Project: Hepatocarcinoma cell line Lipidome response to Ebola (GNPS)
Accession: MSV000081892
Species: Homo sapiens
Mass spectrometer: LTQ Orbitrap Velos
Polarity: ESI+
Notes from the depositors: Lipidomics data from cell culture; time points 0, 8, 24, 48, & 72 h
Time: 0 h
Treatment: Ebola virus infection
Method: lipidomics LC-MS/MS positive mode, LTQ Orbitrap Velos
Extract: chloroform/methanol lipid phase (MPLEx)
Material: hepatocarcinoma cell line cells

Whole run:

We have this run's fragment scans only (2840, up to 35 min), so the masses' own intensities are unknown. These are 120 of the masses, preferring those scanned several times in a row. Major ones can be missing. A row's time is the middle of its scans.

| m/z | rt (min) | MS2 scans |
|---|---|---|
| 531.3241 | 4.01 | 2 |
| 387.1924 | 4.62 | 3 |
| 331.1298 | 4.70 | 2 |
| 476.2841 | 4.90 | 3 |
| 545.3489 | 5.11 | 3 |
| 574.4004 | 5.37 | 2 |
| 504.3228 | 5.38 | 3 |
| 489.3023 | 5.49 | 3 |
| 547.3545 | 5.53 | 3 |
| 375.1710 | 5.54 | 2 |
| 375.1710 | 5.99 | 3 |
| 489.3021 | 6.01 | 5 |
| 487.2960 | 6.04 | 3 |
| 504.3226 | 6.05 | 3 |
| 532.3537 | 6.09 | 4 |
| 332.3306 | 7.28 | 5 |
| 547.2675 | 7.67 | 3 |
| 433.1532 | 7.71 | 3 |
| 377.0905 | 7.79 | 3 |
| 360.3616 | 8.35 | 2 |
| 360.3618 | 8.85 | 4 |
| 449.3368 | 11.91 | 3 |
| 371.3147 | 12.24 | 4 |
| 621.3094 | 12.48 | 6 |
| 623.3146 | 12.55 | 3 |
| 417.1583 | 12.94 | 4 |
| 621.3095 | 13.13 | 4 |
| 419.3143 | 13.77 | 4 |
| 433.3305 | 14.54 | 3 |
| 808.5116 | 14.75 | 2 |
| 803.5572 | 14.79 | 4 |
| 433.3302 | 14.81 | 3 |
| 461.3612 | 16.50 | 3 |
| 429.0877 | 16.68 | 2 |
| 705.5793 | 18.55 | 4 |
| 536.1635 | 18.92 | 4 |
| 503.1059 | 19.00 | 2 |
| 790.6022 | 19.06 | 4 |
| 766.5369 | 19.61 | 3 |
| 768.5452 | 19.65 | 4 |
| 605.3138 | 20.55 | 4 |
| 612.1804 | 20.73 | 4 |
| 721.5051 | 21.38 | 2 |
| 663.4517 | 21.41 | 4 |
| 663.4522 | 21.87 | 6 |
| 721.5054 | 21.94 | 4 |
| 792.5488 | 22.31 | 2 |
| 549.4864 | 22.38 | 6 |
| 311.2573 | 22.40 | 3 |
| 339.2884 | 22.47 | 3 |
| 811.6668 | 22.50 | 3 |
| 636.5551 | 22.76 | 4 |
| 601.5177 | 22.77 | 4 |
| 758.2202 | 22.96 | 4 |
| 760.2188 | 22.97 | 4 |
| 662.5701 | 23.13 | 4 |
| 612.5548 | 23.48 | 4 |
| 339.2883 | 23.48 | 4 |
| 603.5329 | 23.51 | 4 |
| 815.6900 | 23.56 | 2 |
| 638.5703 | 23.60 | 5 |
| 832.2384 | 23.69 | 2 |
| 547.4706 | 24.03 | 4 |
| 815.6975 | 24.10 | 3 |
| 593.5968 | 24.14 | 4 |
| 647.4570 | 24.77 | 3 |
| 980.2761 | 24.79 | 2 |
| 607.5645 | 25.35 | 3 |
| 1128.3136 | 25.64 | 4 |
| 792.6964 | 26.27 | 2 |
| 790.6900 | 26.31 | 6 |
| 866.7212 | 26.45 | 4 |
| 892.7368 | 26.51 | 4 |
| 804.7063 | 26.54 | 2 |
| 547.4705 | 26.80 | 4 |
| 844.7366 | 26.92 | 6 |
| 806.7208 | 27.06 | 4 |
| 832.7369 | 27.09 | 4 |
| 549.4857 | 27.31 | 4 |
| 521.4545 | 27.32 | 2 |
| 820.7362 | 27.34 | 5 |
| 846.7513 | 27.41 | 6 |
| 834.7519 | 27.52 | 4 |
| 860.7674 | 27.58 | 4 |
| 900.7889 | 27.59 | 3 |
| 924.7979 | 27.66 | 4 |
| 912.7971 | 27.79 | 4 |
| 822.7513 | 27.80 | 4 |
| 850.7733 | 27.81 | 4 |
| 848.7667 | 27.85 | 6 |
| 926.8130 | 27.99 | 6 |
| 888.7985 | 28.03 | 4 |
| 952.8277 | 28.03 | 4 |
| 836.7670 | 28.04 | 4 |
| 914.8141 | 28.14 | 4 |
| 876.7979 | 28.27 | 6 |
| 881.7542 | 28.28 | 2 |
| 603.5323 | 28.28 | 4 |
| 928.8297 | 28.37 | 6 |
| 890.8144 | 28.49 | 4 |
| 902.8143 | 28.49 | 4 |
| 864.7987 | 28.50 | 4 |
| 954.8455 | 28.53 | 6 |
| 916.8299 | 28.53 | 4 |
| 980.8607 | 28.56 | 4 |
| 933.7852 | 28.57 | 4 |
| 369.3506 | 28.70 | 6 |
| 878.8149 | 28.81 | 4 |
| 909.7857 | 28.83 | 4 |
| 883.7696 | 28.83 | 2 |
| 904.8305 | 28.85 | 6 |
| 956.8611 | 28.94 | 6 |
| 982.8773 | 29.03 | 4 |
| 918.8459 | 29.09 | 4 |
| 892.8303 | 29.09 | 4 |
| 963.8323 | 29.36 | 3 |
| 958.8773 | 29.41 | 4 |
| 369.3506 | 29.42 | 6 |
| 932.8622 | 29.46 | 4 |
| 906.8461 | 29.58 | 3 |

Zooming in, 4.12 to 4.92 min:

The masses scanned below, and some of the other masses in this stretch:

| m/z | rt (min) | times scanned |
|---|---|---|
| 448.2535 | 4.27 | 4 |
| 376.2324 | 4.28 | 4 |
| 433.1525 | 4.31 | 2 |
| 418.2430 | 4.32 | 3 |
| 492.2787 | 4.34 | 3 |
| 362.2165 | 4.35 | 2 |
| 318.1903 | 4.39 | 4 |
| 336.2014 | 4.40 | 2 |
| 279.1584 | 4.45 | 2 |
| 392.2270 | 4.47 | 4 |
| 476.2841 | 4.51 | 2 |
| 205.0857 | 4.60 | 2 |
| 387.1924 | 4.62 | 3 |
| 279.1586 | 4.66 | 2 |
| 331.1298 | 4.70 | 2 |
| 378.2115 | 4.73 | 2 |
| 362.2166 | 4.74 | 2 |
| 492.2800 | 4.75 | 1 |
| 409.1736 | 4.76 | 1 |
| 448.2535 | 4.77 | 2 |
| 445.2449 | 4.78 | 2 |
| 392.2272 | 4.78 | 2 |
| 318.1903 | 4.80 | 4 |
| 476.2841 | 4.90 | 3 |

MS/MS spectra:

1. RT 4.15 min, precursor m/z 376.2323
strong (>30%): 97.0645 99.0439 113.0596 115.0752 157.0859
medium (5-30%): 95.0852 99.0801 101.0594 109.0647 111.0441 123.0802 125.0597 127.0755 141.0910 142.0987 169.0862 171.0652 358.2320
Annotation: Ion C18H34NO7+, likely [M+NH4]+ of C18H30O7; structure open. A better scan would help confirm this.
Assigned peaks:
- 171.0652 = C8H11O4+
- 169.0862 = C9H13O3+
- 157.0859 = C8H13O3+
- 141.0910 = C8H13O2+
- 127.0755 = C7H11O2+
- 125.0597 = C7H9O2+
- 123.0802 = C8H11O+
- 115.0752 = C6H11O2+
- 113.0596 = C6H9O2+
- 111.0441 = C6H7O2+
- 109.0647 = C7H9O+
- 101.0594 = C5H9O2+
- 99.0801 = C6H11O+
- 99.0439 = C5H7O2+
- 97.0645 = C6H9O+
- 95.0852 = C7H11+

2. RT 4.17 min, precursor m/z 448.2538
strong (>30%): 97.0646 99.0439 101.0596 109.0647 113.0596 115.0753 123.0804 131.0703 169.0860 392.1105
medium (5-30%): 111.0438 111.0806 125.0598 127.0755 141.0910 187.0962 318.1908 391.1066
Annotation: By mass alone: 141.0910 C8H13O2+, 131.0703 C6H11O3+, 127.0755 C7H11O2+, 125.0598 C7H9O2+, 123.0804 C8H11O+, 115.0753 C6H11O2+, 113.0596 C6H9O2+, 111.0806 C7H11O+, 111.0438 C6H7O2+, 109.0647 C7H9O+, 101.0596 C5H9O2+, 99.0439 C5H7O2+, 97.0646 C6H9O+.

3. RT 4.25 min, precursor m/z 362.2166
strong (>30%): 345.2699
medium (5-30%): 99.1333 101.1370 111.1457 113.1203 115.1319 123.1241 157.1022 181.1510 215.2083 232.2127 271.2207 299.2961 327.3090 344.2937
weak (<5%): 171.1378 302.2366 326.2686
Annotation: Composition C17H32NO7+; not identified further. A better scan would help confirm this. Some main peaks are unassigned, so the spectrum may be mixed.

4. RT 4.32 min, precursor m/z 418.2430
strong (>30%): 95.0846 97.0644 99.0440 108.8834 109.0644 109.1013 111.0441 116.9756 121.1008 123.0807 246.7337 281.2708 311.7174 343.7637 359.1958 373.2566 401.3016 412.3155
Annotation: Tentative composition C20H36NO8+. A better scan would help confirm this.
Assigned peaks:
- 123.0807 = C8H11O+
- 121.1008 = C9H13+
- 111.0441 = C6H7O2+
- 109.1013 = C8H13+
- 109.0644 = C7H9O+
- 99.0440 = C5H7O2+
- 97.0644 = C6H9O+
- 95.0846 = C7H11+

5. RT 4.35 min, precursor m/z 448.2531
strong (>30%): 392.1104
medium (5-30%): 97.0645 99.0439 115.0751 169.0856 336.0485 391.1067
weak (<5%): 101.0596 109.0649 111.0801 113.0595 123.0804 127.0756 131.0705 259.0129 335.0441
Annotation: By mass alone: 115.0751 C6H11O2+, 99.0439 C5H7O2+, 97.0645 C6H9O+.

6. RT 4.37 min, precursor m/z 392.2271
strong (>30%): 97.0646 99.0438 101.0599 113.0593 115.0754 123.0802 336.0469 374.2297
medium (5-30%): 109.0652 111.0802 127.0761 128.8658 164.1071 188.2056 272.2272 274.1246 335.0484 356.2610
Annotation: Tentative composition C18H34NO8+. A better scan would help confirm this.
Assigned peaks:
- 164.1071 = C10H14NO+
- 127.0761 = C7H11O2+
- 123.0802 = C8H11O+
- 115.0754 = C6H11O2+
- 113.0593 = C6H9O2+
- 111.0802 = C7H11O+
- 109.0652 = C7H9O+
- 101.0599 = C5H9O2+
- 99.0438 = C5H7O2+
- 97.0646 = C6H9O+

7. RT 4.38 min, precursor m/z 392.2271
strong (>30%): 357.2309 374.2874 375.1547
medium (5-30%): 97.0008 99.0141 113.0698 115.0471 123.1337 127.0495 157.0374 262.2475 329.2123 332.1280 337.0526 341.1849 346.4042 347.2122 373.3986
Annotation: Tentative composition C18H34NO8+. A better scan would help confirm this. Some main peaks are unassigned, so the spectrum may be mixed.

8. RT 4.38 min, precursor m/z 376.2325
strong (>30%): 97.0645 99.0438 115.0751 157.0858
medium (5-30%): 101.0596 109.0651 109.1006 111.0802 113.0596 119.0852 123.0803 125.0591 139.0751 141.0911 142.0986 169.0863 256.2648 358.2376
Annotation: Tentative composition C18H34NO7+. A better scan would help confirm this.
Assigned peaks:
- 169.0863 = C9H13O3+
- 157.0858 = C8H13O3+
- 141.0911 = C8H13O2+
- 139.0751 = C8H11O2+
- 125.0591 = C7H9O2+
- 123.0803 = C8H11O+
- 119.0852 = C9H11+
- 115.0751 = C6H11O2+
- 113.0596 = C6H9O2+
- 111.0802 = C7H11O+
- 109.1006 = C8H13+
- 109.0651 = C7H9O+
- 101.0596 = C5H9O2+
- 99.0438 = C5H7O2+
- 97.0645 = C6H9O+

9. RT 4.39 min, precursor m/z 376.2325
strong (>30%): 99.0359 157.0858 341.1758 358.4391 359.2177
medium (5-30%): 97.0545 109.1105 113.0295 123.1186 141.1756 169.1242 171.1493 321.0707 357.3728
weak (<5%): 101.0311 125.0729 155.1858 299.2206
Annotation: Tentative composition C18H34NO7+. A better scan would help confirm this. Some main peaks are unassigned, so the spectrum may be mixed.

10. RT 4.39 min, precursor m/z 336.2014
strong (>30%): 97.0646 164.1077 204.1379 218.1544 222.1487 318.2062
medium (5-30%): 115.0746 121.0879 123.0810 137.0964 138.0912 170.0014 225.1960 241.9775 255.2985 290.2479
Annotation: By mass alone: 137.0964 C9H13O+, 123.0810 C8H11O+, 97.0646 C6H9O+.

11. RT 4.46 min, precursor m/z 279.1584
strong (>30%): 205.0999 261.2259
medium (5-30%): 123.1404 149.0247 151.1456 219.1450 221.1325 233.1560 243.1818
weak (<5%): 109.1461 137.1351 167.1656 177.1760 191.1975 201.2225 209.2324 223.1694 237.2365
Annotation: Composition C16H23O4+; not identified further. A better scan would help confirm this.

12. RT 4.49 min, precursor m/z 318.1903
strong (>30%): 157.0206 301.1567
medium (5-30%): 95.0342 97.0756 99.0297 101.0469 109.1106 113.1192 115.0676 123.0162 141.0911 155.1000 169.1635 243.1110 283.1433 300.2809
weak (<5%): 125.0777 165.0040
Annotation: Composition C15H28NO6+; not identified further. A better scan would help confirm this. Some main peaks are unassigned, so the spectrum may be mixed.

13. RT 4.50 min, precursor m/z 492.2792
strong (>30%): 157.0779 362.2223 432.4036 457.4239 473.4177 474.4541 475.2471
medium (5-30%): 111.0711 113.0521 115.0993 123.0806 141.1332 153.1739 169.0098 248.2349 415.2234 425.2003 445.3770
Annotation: Composition C23H42NO10+; not identified further. A better scan would help confirm this. Some main peaks are unassigned, so the spectrum may be mixed.

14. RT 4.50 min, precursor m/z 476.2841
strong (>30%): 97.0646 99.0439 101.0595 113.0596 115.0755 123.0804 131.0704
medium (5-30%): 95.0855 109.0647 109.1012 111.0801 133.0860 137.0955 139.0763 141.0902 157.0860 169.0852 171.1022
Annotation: Tentative composition C23H42NO9+.
Assigned peaks:
- 171.1022 = C9H15O3+
- 169.0852 = C9H13O3+
- 157.0860 = C8H13O3+
- 141.0902 = C8H13O2+
- 137.0955 = C9H13O+
- 133.0860 = C6H13O3+
- 131.0704 = C6H11O3+
- 123.0804 = C8H11O+
- 115.0755 = C6H11O2+
- 113.0596 = C6H9O2+
- 111.0801 = C7H11O+
- 109.1012 = C8H13+
- 109.0647 = C7H9O+
- 101.0595 = C5H9O2+
- 99.0439 = C5H7O2+
- 97.0646 = C6H9O+
- 95.0855 = C7H11+

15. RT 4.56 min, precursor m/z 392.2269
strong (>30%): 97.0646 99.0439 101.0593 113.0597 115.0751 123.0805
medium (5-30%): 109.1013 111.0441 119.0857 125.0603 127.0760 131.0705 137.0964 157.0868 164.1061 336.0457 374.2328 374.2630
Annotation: Tentative composition C18H34NO8+.
Assigned peaks:
- 164.1061 = C10H14NO+
- 157.0868 = C8H13O3+
- 137.0964 = C9H13O+
- 131.0705 = C6H11O3+
- 127.0760 = C7H11O2+
- 125.0603 = C7H9O2+
- 123.0805 = C8H11O+
- 119.0857 = C9H11+
- 115.0751 = C6H11O2+
- 113.0597 = C6H9O2+
- 111.0441 = C6H7O2+
- 109.1013 = C8H13+
- 101.0593 = C5H9O2+
- 99.0439 = C5H7O2+
- 97.0646 = C6H9O+

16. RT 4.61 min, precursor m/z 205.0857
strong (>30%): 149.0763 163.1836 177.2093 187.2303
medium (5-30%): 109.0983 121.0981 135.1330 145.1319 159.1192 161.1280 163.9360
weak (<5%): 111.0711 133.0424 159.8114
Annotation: Composition C12H13O3+; not identified further. Possibly formed in the source. Some main peaks are unassigned, so the spectrum may be mixed.

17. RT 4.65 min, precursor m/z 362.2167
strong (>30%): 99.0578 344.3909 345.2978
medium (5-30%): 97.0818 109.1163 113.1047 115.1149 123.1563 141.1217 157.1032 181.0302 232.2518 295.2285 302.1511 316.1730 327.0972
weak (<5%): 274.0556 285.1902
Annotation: Composition C17H32NO7+; not identified further. A better scan would help confirm this. Some main peaks are unassigned, so the spectrum may be mixed.

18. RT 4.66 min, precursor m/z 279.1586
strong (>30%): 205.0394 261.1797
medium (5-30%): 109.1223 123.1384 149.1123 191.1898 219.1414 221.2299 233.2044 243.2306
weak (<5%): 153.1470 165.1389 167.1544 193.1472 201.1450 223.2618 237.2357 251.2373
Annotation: Composition C16H23O4+; not identified further. A better scan would help confirm this. Some main peaks are unassigned, so the spectrum may be mixed.

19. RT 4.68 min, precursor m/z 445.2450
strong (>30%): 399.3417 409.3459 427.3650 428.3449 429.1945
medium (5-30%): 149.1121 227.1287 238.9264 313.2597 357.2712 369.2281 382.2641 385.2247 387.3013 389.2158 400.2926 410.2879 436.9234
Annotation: Losses from the precursor: C2H4O2 to 385.2247.

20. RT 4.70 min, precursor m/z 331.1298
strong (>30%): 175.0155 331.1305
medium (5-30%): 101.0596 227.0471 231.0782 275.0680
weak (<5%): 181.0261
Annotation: Tentative composition C15H24O6P+.
Ranked candidates for C15H23O6P [M+H]+:
- CCCCOP(=O)(OCC1(CO)COC1)Oc1ccccc1 (in silico), p=15%
- other, p=85%
Assigned peaks:
- 331.1305 = C15H24O6P+ precursor
- 275.0680 = C11H16O6P+
- 231.0782 = C10H16O4P+
- 227.0471 = C10H12O4P+
- 175.0155 = C6H8O4P+
- 101.0596 = C5H9O2+

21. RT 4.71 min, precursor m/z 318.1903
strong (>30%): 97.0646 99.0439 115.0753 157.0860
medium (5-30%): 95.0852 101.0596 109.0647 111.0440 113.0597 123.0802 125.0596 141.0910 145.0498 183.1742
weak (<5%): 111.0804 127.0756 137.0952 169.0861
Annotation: Ion C15H28NO6+, likely [M+NH4]+ of C15H24O6; structure open.
Ranked candidates for C15H24O6 [M+NH4]+:
- CC=COC1C(C2COC(C)(C)O2)OC2OC(C)(C)OC21, p=11%
- other, p=89%
Assigned peaks:
- 183.1742 = C12H23O+
- 169.0861 = C9H13O3+
- 157.0860 = C8H13O3+
- 145.0498 = C6H9O4+
- 141.0910 = C8H13O2+
- 125.0596 = C7H9O2+
- 123.0802 = C8H11O+
- 115.0753 = C6H11O2+
- 113.0597 = C6H9O2+
- 111.0804 = C7H11O+
- 111.0440 = C6H7O2+
- 109.0647 = C7H9O+
- 101.0596 = C5H9O2+
- 99.0439 = C5H7O2+
- 97.0646 = C6H9O+
- 95.0852 = C7H11+

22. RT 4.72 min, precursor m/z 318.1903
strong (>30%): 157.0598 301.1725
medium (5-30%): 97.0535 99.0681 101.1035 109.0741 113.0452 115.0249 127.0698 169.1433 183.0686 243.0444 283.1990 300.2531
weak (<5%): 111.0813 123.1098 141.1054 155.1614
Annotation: Composition C15H28NO6+; not identified further. A better scan would help confirm this. Some main peaks are unassigned, so the spectrum may be mixed.

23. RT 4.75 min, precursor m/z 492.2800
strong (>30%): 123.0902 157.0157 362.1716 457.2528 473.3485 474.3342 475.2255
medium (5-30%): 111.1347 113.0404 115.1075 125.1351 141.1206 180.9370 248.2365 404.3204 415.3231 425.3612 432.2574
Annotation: Tentative composition C23H42NO10+. A better scan would help confirm this. Some main peaks are unassigned, so the spectrum may be mixed.

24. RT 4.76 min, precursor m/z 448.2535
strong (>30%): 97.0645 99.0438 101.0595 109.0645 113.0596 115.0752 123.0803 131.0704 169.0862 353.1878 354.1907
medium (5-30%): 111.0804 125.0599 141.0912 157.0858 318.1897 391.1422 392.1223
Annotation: Tentative composition C21H38NO9+.
Assigned peaks:
- 354.1907 = C18H28NO6+
- 318.1897 = C15H28NO6+
- 169.0862 = C9H13O3+
- 157.0858 = C8H13O3+
- 141.0912 = C8H13O2+
- 131.0704 = C6H11O3+
- 125.0599 = C7H9O2+
- 123.0803 = C8H11O+
- 115.0752 = C6H11O2+
- 113.0596 = C6H9O2+
- 111.0804 = C7H11O+
- 109.0645 = C7H9O+
- 101.0595 = C5H9O2+
- 99.0438 = C5H7O2+
- 97.0645 = C6H9O+

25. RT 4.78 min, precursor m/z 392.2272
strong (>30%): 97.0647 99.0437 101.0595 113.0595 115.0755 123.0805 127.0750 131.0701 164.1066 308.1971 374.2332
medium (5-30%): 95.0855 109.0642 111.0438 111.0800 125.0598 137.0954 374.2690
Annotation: Tentative composition C18H34NO8+. A better scan would help confirm this.
Assigned peaks:
- 164.1066 = C10H14NO+
- 137.0954 = C9H13O+
- 131.0701 = C6H11O3+
- 127.0750 = C7H11O2+
- 125.0598 = C7H9O2+
- 123.0805 = C8H11O+
- 115.0755 = C6H11O2+
- 113.0595 = C6H9O2+
- 111.0800 = C7H11O+
- 111.0438 = C6H7O2+
- 109.0642 = C7H9O+
- 101.0595 = C5H9O2+
- 99.0437 = C5H7O2+
- 97.0647 = C6H9O+
- 95.0855 = C7H11+

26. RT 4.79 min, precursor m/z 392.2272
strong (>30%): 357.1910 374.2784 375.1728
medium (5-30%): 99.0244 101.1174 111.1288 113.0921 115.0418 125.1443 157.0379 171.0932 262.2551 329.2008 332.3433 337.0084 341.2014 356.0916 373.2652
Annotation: Tentative composition C18H34NO8+. A better scan would help confirm this. Some main peaks are unassigned, so the spectrum may be mixed.

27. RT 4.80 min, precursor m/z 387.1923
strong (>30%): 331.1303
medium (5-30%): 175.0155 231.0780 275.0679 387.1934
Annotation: Ranked ion formulas (unconfirmed): C19H32O6P+, score 0.46. Losses from the precursor: C4H8 to 331.1303.

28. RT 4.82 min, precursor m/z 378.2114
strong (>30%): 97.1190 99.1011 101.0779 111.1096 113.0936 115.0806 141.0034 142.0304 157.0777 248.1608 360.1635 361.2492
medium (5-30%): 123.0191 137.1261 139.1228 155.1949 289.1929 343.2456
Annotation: By mass alone: 139.1228 C8H15N2+, 123.0191 C5H3N2O2+.

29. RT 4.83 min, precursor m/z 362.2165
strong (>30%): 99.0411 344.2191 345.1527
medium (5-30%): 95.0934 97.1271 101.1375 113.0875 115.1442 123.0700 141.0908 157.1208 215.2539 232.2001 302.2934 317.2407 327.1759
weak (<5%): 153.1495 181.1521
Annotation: Composition C17H32NO7+; not identified further. A better scan would help confirm this. Some main peaks are unassigned, so the spectrum may be mixed.

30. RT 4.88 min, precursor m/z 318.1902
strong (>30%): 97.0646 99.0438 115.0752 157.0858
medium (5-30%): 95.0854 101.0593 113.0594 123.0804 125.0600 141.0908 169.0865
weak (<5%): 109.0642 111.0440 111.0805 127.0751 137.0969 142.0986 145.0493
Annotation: Ion C15H28NO6+, likely [M+NH4]+ of C15H24O6; structure open.
Ranked candidates for C15H24O6 [M+NH4]+:
- CC=COC1C(C2COC(C)(C)O2)OC2OC(C)(C)OC21, p=11%
- other, p=89%
Assigned peaks:
- 169.0865 = C9H13O3+
- 157.0858 = C8H13O3+
- 141.0908 = C8H13O2+
- 137.0969 = C9H13O+
- 125.0600 = C7H9O2+
- 123.0804 = C8H11O+
- 115.0752 = C6H11O2+
- 113.0594 = C6H9O2+
- 111.0805 = C7H11O+
- 111.0440 = C6H7O2+
- 109.0642 = C7H9O+
- 101.0593 = C5H9O2+
- 99.0438 = C5H7O2+
- 97.0646 = C6H9O+
- 95.0854 = C7H11+

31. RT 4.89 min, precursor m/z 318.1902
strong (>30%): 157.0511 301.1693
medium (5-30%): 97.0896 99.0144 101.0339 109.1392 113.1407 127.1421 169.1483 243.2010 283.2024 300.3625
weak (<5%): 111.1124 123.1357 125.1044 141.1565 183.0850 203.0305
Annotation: Composition C15H28NO6+; not identified further. A better scan would help confirm this. Some main peaks are unassigned, so the spectrum may be mixed.

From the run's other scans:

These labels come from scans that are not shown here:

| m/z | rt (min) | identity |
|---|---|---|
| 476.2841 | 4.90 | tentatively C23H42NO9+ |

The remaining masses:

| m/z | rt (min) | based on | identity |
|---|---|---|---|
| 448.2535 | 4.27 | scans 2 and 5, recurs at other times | no label (perhaps background, or a peak's tail) |
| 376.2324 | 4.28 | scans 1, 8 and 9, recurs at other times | probably C18H30O7 [M+NH4]+ (perhaps background, or a peak's tail) |
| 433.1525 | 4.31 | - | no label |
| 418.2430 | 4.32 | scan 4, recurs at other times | tentatively C20H36NO8+ (perhaps background, or a peak's tail) |
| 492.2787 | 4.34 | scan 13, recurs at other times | probably C23H42NO10+ (the spectrum may be mixed) (perhaps background, or a peak's tail) |
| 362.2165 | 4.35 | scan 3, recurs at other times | probably C17H32NO7+ (the spectrum may be mixed) (perhaps background, or a peak's tail) |
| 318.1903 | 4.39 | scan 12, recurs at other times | probably C15H28NO6+ (the spectrum may be mixed) (perhaps background, or a peak's tail) |
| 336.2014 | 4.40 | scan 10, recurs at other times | no label (perhaps background, or a peak's tail) |
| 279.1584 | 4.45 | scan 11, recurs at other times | probably C16H23O4+ (perhaps background, or a peak's tail) |
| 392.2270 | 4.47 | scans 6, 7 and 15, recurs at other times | tentatively C18H34NO8+ (perhaps background, or a peak's tail) |
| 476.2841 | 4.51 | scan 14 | tentatively C23H42NO9+ |
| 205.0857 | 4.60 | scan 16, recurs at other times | probably C12H13O3+ (the spectrum may be mixed) (perhaps background, or a peak's tail) |
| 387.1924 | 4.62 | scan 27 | no label |
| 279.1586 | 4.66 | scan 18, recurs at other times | probably C16H23O4+ (the spectrum may be mixed) (perhaps background, or a peak's tail) |
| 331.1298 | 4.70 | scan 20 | tentatively C15H24O6P+ |
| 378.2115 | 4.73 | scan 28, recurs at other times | no label (perhaps background, or a peak's tail) |
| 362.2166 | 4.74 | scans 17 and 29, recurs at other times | probably C17H32NO7+ (the spectrum may be mixed) (perhaps background, or a peak's tail) |
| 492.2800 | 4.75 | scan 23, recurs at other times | tentatively C23H42NO10+ (the spectrum may be mixed) (perhaps background, or a peak's tail) |
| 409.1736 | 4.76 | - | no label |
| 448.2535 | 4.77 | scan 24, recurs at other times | tentatively C21H38NO9+ (perhaps background, or a peak's tail) |
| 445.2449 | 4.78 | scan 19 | no label |
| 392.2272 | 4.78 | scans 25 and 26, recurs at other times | tentatively C18H34NO8+ (perhaps background, or a peak's tail) |
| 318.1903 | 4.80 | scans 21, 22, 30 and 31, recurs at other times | probably C15H24O6 [M+NH4]+ (perhaps background, or a peak's tail) |